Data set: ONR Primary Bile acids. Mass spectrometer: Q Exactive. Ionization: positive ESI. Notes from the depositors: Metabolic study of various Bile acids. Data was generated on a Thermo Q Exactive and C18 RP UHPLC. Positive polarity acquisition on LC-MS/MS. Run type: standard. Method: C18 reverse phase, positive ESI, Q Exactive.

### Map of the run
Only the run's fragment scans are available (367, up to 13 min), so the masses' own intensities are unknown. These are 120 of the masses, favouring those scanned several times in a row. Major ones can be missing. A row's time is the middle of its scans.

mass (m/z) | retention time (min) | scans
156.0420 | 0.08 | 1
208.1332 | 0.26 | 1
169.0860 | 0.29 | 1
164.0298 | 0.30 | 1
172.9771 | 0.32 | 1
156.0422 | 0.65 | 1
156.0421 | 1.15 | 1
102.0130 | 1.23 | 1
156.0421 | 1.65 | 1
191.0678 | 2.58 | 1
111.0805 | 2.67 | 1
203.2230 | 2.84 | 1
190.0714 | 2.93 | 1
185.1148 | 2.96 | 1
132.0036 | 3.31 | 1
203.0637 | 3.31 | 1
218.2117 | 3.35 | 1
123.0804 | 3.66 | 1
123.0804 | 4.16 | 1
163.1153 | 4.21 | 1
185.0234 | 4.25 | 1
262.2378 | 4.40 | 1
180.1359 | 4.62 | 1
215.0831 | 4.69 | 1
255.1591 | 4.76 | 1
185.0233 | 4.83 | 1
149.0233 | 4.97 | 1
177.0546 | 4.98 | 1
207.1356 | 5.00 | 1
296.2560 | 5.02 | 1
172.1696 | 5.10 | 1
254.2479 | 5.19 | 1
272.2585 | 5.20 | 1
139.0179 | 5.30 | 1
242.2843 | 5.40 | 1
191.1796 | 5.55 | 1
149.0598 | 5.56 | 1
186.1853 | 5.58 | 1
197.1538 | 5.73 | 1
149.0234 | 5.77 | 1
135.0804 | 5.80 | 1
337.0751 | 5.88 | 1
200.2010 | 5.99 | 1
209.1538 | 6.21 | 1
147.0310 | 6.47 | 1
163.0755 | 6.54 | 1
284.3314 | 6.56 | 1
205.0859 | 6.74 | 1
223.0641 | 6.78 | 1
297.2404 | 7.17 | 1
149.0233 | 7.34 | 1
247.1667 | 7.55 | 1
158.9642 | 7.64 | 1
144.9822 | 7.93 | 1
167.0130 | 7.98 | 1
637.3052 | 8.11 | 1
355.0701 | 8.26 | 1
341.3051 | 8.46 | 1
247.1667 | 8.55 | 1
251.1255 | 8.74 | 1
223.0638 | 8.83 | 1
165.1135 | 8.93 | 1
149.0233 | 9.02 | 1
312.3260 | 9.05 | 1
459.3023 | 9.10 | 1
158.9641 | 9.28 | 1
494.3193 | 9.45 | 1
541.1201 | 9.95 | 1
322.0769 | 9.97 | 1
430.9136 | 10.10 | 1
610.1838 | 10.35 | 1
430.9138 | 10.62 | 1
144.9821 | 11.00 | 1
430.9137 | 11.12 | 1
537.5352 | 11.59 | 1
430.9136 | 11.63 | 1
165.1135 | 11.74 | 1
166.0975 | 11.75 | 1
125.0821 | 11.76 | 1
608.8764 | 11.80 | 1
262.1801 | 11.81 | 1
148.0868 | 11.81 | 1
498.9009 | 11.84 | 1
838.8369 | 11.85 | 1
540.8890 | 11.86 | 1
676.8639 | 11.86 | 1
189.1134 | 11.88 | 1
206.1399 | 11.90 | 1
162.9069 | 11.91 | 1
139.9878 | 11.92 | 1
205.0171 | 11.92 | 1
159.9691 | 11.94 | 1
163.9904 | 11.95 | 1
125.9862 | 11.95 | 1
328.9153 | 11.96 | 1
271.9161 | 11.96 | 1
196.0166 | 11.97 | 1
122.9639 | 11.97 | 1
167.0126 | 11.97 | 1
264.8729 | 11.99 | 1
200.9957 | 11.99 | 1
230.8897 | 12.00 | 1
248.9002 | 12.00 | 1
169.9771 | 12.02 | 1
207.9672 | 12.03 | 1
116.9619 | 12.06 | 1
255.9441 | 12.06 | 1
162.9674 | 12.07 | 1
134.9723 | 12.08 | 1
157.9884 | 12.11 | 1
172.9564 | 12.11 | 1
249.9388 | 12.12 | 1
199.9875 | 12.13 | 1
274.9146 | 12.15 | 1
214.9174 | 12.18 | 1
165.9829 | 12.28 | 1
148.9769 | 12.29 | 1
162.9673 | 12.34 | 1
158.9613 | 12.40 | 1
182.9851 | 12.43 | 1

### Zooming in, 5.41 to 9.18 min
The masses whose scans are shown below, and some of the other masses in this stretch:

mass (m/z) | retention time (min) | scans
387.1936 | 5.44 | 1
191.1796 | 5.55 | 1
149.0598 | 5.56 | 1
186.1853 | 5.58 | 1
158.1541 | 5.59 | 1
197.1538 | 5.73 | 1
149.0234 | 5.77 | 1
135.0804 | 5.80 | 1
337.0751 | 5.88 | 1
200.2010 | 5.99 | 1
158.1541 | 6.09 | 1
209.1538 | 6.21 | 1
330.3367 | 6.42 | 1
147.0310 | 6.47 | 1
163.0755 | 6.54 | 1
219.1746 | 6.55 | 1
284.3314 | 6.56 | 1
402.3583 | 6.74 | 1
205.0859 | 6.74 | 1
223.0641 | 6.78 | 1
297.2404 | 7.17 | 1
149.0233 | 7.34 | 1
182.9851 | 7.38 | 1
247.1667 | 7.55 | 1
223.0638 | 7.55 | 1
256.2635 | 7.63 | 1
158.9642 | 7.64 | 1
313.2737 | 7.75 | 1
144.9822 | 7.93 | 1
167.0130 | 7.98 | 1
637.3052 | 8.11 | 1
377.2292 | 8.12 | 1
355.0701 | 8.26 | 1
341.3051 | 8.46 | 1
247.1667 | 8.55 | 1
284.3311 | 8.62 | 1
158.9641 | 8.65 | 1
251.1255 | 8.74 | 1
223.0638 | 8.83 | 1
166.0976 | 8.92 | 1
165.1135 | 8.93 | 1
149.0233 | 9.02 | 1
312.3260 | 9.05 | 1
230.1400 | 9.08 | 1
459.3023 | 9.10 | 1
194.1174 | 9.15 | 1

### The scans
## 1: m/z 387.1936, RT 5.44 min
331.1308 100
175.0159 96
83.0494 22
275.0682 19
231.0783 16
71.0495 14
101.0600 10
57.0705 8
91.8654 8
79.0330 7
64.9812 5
Formula candidates: C19H32O6P+, score 0.46. Neutral losses: C4H8 to 331.1308.

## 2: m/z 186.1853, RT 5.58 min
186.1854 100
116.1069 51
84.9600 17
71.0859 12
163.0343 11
Ion C11H24NO+, likely [M+H]+ of C11H23NO; structure open. (p = 0.95).
Structure candidates for C11H23NO [M+H]+, most likely first:
  CCC(C)CNC(=O)C(C)C(C)C (in silico), p=0.12
  N-[(2S)-2-methylbutyl]hexanamide, CCCCCC(=O)NCC(C)CC, p=0.08
  3-methyl-N-(2-methylbutyl)pentanamide, CCC(C)CNC(=O)CC(C)CC, p=0.08
  N-pentylhexanamide, CCCCCNC(=O)CCCCC, p=0.07
  something else, p=0.65
Peaks:
  m/z 186.1854 precursor
  m/z 116.1069 C6H14NO+ (C5H10 lost)
  m/z 71.0859 C5H11+

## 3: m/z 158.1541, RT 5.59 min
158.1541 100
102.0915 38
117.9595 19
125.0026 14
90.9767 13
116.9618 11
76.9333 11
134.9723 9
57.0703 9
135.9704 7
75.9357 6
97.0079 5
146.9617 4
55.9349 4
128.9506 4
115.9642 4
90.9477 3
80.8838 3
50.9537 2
Ion C9H20NO+, likely [M+H]+ of C9H19NO; structure open.

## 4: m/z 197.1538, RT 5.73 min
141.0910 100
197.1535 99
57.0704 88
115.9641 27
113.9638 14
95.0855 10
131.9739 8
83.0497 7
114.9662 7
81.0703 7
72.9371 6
Ion C12H21O2+, likely [M+H]+ of C12H20O2; structure open. (p = 0.95).
Structure candidates for C12H20O2 [M+H]+, most likely first:
  2-tert-butyl-5,5-dimethylcyclohexane-1,3-dione, CC1(C)CC(=O)C(C(C)(C)C)C(=O)C1, p=0.44
  5,5-dimethyl-3-(2-methylpropoxy)cyclohex-2-en-1-one, CC(C)COC1=CC(=O)CC(C)(C)C1, p=0.06
  something else, p=0.50
Peaks:
  m/z 197.1535 precursor
  m/z 141.0910 C8H13O2+ (C4H8 lost)
  m/z 95.0855 C7H11+
  m/z 83.0497 C5H7O+
  m/z 81.0703 C6H9+
  m/z 57.0704 C4H9+

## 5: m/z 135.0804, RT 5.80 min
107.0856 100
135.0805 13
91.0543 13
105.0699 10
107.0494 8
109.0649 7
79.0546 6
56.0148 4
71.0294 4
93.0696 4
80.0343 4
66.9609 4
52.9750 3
The ion is C9H11O+. (p = 1.00). Class: Benzene and substituted derivatives.
Peaks:
  m/z 135.0805 precursor
  m/z 109.0649 C7H9O+ (C2H2 lost)
  m/z 107.0856 C8H11+ (CO lost)
  m/z 107.0494 C7H7O+ (C2H4 lost)
  m/z 105.0699 C8H9+ (CH2O lost)
  m/z 93.0696 C7H9+ (C2H2O lost)
  m/z 91.0543 C7H7+ (C2H4O lost)
  m/z 79.0546 C6H7+ (C3H4O lost)

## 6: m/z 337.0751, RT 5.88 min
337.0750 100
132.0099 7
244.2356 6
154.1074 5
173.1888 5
Tentatively Cc1ccc(NS(=O)(=O)c2cccc(C#N)c2)c2[nH]cc(C#N)c12 or a related isomer (C17H12N4O2S, [M+H]+).

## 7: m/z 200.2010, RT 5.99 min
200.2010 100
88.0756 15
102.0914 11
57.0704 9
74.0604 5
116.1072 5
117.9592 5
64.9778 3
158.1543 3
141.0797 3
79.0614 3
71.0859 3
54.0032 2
Ion C12H26NO+, likely [M+H]+ of C12H25NO; structure open. (p = 0.95). Class: Fatty Acyls.
Structure candidates for C12H25NO [M+H]+, most likely first:
  Dodecanamide, CCCCCCCCCCCC(N)=O, p=0.38
  N,N-Dimethyldecanamide, CCCCCCCCCC(=O)N(C)C, p=0.06
  something else, p=0.56
Peaks:
  m/z 200.2010 precursor
  m/z 158.1543 C9H20NO+ (C3H6 lost)
  m/z 116.1072 C6H14NO+ (C6H12 lost)
  m/z 102.0914 C5H12NO+ (C7H14 lost)
  m/z 88.0756 C4H10NO+
  m/z 74.0604 C3H8NO+
  m/z 71.0859 C5H11+
  m/z 57.0704 C4H9+

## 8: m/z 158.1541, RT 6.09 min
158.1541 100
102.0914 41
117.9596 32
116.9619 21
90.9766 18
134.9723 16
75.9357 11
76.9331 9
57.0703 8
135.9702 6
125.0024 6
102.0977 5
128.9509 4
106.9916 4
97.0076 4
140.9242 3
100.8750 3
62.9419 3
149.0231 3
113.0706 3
Ion C9H20NO+, likely [M+H]+ of C9H19NO; structure open.

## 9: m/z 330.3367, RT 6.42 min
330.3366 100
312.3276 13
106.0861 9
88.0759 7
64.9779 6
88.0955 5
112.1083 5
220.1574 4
The ion is C20H44NO2+.

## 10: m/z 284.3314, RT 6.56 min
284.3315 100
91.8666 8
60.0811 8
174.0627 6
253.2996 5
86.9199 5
The ion is C19H42N+.

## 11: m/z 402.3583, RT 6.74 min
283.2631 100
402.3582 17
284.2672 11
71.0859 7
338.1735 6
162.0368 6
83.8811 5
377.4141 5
Ion formula probably C23H48NO4+. This scan alone may not settle the call. (p = 0.87).
Peaks:
  m/z 402.3582 precursor
  m/z 283.2631 C18H35O2+
  m/z 71.0859 C5H11+

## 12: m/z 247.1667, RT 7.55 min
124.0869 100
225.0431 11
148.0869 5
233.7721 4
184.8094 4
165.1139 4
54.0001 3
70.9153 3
Ion formula probably C12H19N6+. (p = 0.74).
Peaks:
  m/z 148.0869 C8H10N3+ (C4H9N3 lost)
  m/z 124.0869 C6H10N3+

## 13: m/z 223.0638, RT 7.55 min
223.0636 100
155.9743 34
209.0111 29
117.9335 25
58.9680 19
Reads as inorganic or metal-containing ion. This scan alone may not settle the call. (p = 0.78)

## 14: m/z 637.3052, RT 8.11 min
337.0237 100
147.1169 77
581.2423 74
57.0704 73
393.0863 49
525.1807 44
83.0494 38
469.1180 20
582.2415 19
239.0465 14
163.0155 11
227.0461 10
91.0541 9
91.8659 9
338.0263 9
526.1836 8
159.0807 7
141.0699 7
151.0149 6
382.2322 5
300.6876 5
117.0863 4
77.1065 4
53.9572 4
Ion formula probably C33H51O8P2+. (p = 0.66).
Structure candidates for C33H50O8P2 [M+H]+, most likely first:
  CC(C)(C)c1ccc(OP2(=O)OCC3(CO2)COP(=O)(Oc2ccc(C(C)(C)C)cc2C(C)(C)C)OC3)c(C(C)(C)C)c1, p=0.49
  something else, p=0.51
Peaks:
  m/z 581.2423 C29H43O8P2+ (C4H8 lost)
  m/z 525.1807 C25H35O8P2+
  m/z 469.1180 C21H27O8P2+
  m/z 393.0863 C15H23O8P2+
  m/z 337.0237 C11H15O8P2+
  m/z 239.0465 C11H12O4P+
  m/z 227.0461 C10H12O4P+
  m/z 163.0155 C5H8O4P+
  m/z 159.0807 C11H11O+
  m/z 151.0149 C4H8O4P+
  m/z 147.1169 C11H15+
  m/z 141.0699 C11H9+
  m/z 91.0541 C7H7+
  m/z 83.0494 C5H7O+
  m/z 57.0704 C4H9+

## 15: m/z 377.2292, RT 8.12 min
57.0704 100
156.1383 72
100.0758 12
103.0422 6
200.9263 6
Formula candidates: C17H33N2O7+, score 0.09.

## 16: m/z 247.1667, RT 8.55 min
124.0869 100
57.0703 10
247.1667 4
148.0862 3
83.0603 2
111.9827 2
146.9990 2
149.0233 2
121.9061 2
The ion is C12H19N6+. This scan alone may not settle the call. (p = 0.95).
Peaks:
  m/z 247.1667 precursor
  m/z 124.0869 C6H10N3+
  m/z 57.0703 C4H9+

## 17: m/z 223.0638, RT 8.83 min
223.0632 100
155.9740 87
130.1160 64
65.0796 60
Reads as inorganic or metal-containing ion. This scan alone may not settle the call. (p = 0.78)

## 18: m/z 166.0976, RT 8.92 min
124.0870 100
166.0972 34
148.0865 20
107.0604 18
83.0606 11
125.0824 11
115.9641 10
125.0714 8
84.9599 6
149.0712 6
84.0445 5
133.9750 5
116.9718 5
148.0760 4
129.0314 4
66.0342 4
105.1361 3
Ion C8H12N3O+, likely [M+H]+ of C8H11N3O; structure open. (p = 0.93).
Peaks:
  m/z 166.0972 precursor
  m/z 149.0712 C8H9N2O+ (NH3 lost)
  m/z 148.0865 C8H10N3+ (H2O lost)
  m/z 125.0714 C6H9N2O+ (C2H3N lost)
  m/z 124.0870 C6H10N3+ (C2H2O lost)
  m/z 107.0604 C6H7N2+ (C2H5NO lost)
  m/z 84.0445 C4H6NO+ (C4H6N2 lost)
  m/z 83.0606 C4H7N2+ (C4H5NO lost)

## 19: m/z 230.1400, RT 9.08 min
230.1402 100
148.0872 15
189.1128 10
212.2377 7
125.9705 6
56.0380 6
The ion is C12H16N5+. This scan alone may not settle the call. (p = 0.98).
Peaks:
  m/z 230.1402 precursor
  m/z 189.1128 C10H13N4+ (C2H3N lost)
  m/z 148.0872 C8H10N3+ (C4H6N2 lost)

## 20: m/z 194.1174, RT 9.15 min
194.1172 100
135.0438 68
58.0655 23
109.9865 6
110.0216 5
Ion C11H16NO2+, likely [M+H]+ of C11H15NO2; structure open. (p = 0.90).
Structure candidates for C11H15NO2 [M+H]+, most likely first:
  1,3-Benzodioxolylbutanamine, CCC(N)Cc1ccc2c(c1)OCO2, p=0.26
  3-[[ethyl(methyl)amino]methyl]benzoic acid, CCN(C)Cc1cccc(C(=O)O)c1, p=0.05
  CNC(C)Cc1cccc(C(=O)O)c1 (in silico), p=0.03
  something else, p=0.66
Peaks:
  m/z 194.1172 precursor
  m/z 135.0438 C8H7O2+ (C3H9N lost)
  m/z 58.0655 C3H8N+

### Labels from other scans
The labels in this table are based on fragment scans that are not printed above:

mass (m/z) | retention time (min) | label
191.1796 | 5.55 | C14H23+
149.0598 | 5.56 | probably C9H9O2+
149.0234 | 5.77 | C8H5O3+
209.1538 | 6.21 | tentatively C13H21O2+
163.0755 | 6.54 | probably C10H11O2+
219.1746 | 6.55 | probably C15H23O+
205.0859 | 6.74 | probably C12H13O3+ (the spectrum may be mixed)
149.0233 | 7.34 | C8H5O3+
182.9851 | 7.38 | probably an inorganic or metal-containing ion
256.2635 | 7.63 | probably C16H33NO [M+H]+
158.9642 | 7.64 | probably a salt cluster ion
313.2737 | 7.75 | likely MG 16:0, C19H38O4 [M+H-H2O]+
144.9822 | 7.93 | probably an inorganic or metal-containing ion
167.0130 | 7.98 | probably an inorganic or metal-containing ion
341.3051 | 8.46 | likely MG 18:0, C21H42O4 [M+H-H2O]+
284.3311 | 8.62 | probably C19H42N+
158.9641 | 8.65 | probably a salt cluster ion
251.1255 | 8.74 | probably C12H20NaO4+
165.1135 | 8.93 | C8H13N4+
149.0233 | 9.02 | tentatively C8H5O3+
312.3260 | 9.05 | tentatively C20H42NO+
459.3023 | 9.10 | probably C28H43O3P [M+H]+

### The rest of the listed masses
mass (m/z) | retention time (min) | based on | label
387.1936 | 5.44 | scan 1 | no label
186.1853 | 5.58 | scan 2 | probably C11H23NO [M+H]+
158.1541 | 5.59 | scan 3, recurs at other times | probably C9H19NO [M+H]+ (perhaps background, or a peak's tail)
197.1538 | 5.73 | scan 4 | probably C12H20O2 [M+H]+
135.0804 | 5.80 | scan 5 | C9H11O+
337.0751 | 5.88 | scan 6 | tentatively Cc1ccc(NS(=O)(=O)c2cccc(C#N)c2)c2[nH]cc(C#N)c12 or an isomer, C17H12N4O2S [M+H]+
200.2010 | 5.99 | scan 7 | probably C12H25NO [M+H]+
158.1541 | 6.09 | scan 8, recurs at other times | probably C9H19NO [M+H]+ (perhaps background, or a peak's tail)
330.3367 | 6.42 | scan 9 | probably C20H44NO2+
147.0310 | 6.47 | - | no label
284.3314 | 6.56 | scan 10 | probably C19H42N+
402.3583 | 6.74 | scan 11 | tentatively C23H48NO4+
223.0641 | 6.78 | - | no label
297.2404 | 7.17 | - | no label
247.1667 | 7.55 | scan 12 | tentatively C12H19N6+
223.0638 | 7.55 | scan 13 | probably an inorganic or metal-containing ion
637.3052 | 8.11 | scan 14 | tentatively C33H51O8P2+
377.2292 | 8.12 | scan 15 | no label
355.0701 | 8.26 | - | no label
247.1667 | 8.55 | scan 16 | probably C12H19N6+
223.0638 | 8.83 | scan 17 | probably an inorganic or metal-containing ion
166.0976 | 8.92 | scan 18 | probably C8H11N3O [M+H]+
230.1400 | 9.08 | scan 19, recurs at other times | probably C12H16N5+ (perhaps background, or a peak's tail)
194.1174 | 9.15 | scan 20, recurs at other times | probably C11H15NO2 [M+H]+ (perhaps background, or a peak's tail)